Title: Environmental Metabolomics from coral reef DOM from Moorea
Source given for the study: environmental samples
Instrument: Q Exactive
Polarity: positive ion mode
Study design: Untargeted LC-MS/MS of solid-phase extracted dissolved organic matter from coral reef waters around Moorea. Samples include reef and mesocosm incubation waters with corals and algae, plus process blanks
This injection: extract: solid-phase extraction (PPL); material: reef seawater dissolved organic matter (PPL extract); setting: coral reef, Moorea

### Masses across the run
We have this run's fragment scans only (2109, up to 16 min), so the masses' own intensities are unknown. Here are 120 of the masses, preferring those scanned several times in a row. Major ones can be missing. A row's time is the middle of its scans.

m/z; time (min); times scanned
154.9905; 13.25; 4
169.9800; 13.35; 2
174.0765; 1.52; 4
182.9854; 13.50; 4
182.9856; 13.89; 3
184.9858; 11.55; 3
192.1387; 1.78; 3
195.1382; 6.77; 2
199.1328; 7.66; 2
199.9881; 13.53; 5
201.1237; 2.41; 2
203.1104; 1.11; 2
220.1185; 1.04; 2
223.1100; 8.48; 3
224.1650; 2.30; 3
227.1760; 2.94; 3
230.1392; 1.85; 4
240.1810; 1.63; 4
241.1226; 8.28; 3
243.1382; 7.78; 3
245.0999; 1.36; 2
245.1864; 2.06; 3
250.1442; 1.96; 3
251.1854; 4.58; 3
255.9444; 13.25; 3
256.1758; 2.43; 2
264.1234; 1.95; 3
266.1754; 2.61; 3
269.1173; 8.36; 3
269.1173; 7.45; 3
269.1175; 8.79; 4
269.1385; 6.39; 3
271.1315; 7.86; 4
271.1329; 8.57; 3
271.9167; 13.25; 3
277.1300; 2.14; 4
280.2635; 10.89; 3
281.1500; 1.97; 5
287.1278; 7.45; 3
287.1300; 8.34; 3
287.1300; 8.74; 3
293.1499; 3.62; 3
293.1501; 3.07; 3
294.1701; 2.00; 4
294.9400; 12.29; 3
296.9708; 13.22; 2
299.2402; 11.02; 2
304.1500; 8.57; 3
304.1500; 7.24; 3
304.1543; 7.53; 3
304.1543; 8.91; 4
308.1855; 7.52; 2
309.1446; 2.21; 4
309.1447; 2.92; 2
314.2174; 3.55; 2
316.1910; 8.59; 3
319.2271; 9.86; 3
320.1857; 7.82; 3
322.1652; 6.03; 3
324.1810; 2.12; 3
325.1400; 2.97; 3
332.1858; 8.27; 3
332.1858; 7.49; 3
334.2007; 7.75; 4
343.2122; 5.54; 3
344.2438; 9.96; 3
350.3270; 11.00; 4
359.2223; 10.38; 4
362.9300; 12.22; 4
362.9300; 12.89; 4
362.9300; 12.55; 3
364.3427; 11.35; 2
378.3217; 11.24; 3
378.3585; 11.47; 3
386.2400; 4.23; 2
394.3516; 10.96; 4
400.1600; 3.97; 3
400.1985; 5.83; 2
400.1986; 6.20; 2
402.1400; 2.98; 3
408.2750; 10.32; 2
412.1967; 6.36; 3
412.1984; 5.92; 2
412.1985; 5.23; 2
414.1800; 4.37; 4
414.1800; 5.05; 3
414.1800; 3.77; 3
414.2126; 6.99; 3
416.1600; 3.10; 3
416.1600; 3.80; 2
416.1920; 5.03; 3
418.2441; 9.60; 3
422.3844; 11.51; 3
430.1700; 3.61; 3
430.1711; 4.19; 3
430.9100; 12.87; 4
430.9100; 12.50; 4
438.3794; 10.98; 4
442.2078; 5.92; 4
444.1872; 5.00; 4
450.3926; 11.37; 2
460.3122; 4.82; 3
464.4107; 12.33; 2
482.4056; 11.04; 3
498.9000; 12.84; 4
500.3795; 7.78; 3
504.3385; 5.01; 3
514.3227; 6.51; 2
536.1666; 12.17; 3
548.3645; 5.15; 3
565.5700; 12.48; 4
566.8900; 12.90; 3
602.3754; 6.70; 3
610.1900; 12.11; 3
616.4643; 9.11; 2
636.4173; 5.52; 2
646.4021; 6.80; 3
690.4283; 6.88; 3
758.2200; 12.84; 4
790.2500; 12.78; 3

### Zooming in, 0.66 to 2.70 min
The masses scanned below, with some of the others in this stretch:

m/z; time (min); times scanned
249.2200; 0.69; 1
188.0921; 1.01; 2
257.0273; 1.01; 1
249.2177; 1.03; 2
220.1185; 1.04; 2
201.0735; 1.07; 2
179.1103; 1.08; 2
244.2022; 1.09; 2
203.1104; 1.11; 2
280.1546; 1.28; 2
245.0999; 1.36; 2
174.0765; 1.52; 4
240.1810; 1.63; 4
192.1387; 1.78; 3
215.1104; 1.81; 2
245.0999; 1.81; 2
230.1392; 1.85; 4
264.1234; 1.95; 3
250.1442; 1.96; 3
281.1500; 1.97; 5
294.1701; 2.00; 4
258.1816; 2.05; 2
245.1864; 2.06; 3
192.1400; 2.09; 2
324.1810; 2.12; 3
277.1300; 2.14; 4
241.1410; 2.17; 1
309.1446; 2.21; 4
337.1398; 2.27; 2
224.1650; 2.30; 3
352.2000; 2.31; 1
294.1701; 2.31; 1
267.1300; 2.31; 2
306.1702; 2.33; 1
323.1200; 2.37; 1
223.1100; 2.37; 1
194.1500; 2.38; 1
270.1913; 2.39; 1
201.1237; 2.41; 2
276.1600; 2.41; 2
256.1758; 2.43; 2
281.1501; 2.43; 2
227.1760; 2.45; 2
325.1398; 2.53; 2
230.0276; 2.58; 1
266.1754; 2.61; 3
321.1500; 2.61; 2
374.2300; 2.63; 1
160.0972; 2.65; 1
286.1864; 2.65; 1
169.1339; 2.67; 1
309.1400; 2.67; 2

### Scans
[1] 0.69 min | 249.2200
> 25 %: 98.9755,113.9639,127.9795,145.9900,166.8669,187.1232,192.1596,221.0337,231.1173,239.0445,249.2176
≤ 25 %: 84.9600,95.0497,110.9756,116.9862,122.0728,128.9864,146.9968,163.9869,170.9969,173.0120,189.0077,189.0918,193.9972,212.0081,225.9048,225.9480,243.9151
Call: Fragments with one fitting formula: 95.0497 C6H7O+. No confident formula. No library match.

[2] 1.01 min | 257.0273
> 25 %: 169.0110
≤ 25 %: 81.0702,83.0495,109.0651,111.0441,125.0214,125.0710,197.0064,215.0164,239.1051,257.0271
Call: Best ion formula, uncertain: C8H10NaO8+. Estimated probability 0.67.
Peaks: 257.0271: C8H10NaO8+ (precursor) | 215.0164: C6H8NaO7+ loss of C2H2O | 169.0110: C5H6NaO5+ loss of C3H4O3

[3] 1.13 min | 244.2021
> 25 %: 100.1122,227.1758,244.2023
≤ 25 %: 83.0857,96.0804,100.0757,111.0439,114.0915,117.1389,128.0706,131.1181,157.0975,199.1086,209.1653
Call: Tentatively N'-(6-aminohexyl)hexanediamide, NCCCCCCNC(=O)CCCCC(N)=O (C12H25N3O2, [M+H]+). Estimated probability 0.51.
Peaks: 244.2023: C12H26N3O2+ (precursor) | 227.1758: C12H23N2O2+ loss of NH3 | 209.1653: C12H21N2O+ loss of H2O + NH3 | 157.0975: C7H13N2O2+ loss of C5H13N | 131.1181: C6H15N2O+ | 128.0706: C6H10NO2+ | 117.1389: C6H17N2+ | 114.0915: C6H12NO+ | 100.1122: C6H14N+
Structure candidates for C12H25N3O2 [M+H]+, most likely first: N'-(6-aminohexyl)hexanediamide, NCCCCCCNC(=O)CCCCC(N)=O, p=0.51 | none of these, p=0.49

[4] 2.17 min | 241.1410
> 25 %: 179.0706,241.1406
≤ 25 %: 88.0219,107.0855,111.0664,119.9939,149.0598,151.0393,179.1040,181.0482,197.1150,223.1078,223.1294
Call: Losses from the precursor: H2O to 223.1294. Fragments with one fitting formula: 111.0664 C4H7N4+. No confident formula. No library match.

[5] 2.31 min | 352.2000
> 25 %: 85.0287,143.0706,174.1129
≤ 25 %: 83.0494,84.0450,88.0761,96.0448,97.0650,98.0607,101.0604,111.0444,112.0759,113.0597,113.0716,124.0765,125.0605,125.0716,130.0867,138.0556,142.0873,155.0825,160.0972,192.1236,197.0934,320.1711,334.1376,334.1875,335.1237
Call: Fragments with one fitting formula: 174.1129 C8H16NO3+, 160.0972 C7H14NO3+, 143.0706 C7H11O3+, 130.0867 C6H12NO2+, 113.0597 C6H9O2+, 112.0759 C6H10NO+, 111.0444 C6H7O2+, 97.0650 C6H9O+, 88.0761 C4H10NO+, 85.0287 C4H5O2+, 83.0494 C5H7O+. No confident formula. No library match.

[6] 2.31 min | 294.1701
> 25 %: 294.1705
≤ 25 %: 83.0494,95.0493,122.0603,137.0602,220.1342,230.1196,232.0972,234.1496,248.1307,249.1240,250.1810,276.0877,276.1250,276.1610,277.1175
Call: Best ion formula, uncertain: C16H24NO4+.

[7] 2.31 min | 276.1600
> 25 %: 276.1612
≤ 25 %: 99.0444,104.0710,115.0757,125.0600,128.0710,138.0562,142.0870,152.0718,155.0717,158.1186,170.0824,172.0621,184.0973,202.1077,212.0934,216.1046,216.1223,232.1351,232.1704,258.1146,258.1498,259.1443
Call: Best ion formula, uncertain: C16H22NO3+. Estimated probability 0.68.
Peaks: 276.1612: C16H22NO3+ (precursor) | 258.1498: C16H20NO2+ loss of H2O | 232.1704: C15H22NO+ loss of CO2 | 184.0973: C9H14NO3+ loss of C7H8 | 158.1186: C8H16NO2+ | 152.0718: C8H10NO2+ | 142.0870: C7H12NO2+ | 128.0710: C6H10NO2+ | 125.0600: C7H9O2+ | 115.0757: C6H11O2+ | 104.0710: C4H10NO2+ | 99.0444: C5H7O2+

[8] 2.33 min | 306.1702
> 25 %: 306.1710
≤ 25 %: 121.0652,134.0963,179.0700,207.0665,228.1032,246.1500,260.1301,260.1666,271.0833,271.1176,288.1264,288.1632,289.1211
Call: Best ion formula, uncertain: C17H24NO4+.

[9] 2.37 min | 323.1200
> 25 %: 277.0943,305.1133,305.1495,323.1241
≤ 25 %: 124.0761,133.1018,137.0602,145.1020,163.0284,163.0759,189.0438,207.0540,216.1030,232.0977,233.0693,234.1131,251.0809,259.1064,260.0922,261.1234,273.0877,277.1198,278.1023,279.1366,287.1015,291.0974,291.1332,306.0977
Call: Fragments with one fitting formula: 137.0602 C8H9O2+, 133.1018 C10H13+, 124.0761 C7H10NO+. No confident formula. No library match.

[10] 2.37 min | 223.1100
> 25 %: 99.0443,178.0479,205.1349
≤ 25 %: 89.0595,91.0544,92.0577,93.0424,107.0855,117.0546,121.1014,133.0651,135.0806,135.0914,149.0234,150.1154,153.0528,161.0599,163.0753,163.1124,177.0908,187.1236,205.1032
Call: Fragments with one fitting formula: 135.0806 C9H11O+, 117.0546 C5H9O3+, 107.0855 C8H11+, 91.0544 C7H7+, 89.0595 C4H9O2+. No confident formula. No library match.

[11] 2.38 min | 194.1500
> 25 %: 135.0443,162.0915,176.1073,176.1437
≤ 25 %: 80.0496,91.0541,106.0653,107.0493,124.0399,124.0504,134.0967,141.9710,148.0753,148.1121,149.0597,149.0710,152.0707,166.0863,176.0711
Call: No confident formula. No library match.

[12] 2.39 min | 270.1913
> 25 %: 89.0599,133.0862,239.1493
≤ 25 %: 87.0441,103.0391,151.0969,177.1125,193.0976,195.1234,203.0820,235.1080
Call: Ion C11H28NO6+, likely [M+NH4]+ of C11H24O6; structure open. Estimated probability 0.77.
Peaks: 239.1493: C10H23O6+ loss of CH5N | 195.1234: C8H19O5+ loss of C3H9NO | 177.1125: C8H17O4+ | 151.0969: C6H15O4+ | 133.0862: C6H13O3+ | 103.0391: C4H7O3+ | 89.0599: C4H9O2+
Structure candidates for C11H24O6 [M+NH4]+, most likely first: 2,5,8,11,14-Pentaoxahexadecan-16-ol, COCCOCCOCCOCCOCCO, p=0.10 | none of these, p=0.90

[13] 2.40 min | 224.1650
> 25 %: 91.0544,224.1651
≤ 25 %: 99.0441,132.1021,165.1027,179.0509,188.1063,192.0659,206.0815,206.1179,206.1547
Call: Best ion formula, uncertain: C13H22NO2+. Estimated probability 0.74.
Peaks: 224.1651: C13H22NO2+ (precursor) | 132.1021: C6H14NO2+ loss of C7H8 | 99.0441: C5H7O2+ | 91.0544: C7H7+

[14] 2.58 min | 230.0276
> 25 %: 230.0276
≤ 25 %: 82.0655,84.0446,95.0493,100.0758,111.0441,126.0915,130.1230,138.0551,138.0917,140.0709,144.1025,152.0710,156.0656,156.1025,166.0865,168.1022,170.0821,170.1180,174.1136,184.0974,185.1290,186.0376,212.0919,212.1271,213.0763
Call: Losses from the precursor: CO2 to 186.0376. No confident formula. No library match.

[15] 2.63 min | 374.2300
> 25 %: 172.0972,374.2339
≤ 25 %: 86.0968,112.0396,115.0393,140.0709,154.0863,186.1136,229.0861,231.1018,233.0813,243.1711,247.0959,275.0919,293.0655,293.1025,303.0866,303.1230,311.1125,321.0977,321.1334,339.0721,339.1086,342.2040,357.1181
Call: Fragments with one fitting formula: 172.0972 C8H14NO3+, 154.0863 C8H12NO2+, 140.0709 C7H10NO2+, 115.0393 C5H7O3+. No confident formula. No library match.

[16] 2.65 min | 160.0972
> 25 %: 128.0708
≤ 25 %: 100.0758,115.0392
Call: Ion C7H14NO3+, likely [M+H]+ of C7H13NO3; structure open. Estimated probability 0.90.
Peaks: 128.0708: C6H10NO2+ loss of CH4O | 115.0392: C5H7O3+ loss of C2H7N | 100.0758: C5H10NO+ loss of C2H4O2

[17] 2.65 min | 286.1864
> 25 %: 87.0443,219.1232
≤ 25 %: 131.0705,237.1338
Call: Ion C11H28NO7+, likely [M+NH4]+ of C11H24O7; structure open. Estimated probability 0.71.
Peaks: 237.1338: C10H21O6+ | 219.1232: C10H19O5+ | 131.0705: C6H11O3+ | 87.0443: C4H7O2+
Structure candidates for C11H24O7 [M+NH4]+, most likely first: COC(O)COCCOCCOCCOCCO, p=0.15 | none of these, p=0.85

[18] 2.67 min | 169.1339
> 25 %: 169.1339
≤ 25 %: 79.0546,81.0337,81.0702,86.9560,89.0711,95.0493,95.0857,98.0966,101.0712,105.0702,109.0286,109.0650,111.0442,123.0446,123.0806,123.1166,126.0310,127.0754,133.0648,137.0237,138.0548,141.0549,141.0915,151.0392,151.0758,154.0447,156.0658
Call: Best ion formula, uncertain: C9H17N2O+. Estimated probability 0.54.
Peaks: 169.1339: C9H17N2O+ (precursor) | 123.0806: C8H11O+ loss of CH6N2 | 109.0650: C7H9O+ loss of C2H8N2 | 105.0702: C8H9+ | 101.0712: C4H9N2O+ loss of C5H8 | 98.0966: C6H12N+ loss of C3H5NO | 95.0857: C7H11+ loss of C2H6N2O | 95.0493: C6H7O+ loss of C3H10N2 | 89.0711: C3H9N2O+ loss of C6H8 | 81.0702: C6H9+ loss of C3H8N2O | 81.0337: C5H5O+ loss of C4H12N2 | 79.0546: C6H7+ loss of C3H10N2O

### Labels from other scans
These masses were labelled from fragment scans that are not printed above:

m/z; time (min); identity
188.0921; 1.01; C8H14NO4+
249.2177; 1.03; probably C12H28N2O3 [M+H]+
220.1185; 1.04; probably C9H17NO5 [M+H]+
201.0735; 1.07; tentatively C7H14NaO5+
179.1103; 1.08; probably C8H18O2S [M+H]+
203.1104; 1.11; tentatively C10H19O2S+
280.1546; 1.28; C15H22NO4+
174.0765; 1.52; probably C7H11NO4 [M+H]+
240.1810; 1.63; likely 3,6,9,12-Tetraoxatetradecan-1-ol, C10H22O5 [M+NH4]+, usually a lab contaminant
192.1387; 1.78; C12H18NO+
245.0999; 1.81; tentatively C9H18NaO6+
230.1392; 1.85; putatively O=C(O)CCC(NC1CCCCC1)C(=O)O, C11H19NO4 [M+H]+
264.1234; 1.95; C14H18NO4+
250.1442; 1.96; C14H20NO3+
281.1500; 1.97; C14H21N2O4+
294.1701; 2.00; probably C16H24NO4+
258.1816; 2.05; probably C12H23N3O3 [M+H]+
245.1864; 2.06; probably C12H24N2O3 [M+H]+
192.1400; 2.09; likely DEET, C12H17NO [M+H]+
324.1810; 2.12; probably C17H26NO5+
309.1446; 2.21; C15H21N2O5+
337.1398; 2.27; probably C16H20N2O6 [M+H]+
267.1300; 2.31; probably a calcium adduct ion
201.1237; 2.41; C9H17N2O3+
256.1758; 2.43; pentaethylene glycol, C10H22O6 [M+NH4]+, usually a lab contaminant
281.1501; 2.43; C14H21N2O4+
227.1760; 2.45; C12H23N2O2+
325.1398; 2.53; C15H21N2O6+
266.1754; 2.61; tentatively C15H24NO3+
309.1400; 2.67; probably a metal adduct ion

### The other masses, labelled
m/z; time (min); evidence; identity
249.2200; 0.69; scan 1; no label
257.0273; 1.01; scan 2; tentatively C8H10NaO8+
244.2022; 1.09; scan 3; tentatively N'-(6-aminohexyl)hexanediamide, C12H25N3O2 [M+H]+, usually a lab contaminant
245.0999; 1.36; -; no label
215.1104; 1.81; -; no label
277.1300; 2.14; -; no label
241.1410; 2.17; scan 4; no label
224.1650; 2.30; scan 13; tentatively C13H22NO2+
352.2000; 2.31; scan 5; no label
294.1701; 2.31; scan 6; tentatively C16H24NO4+
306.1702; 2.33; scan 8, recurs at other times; tentatively C17H24NO4+ (perhaps background, or a peak's tail)
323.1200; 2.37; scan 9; no label
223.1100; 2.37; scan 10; no label
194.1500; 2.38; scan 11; no label
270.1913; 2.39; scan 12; probably C11H24O6 [M+NH4]+
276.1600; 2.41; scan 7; tentatively C16H22NO3+
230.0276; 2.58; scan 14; no label
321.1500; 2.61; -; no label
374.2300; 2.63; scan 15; no label
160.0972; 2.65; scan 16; probably C7H13NO3 [M+H]+
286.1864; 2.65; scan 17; probably C11H24O7 [M+NH4]+
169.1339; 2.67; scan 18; tentatively C9H17N2O+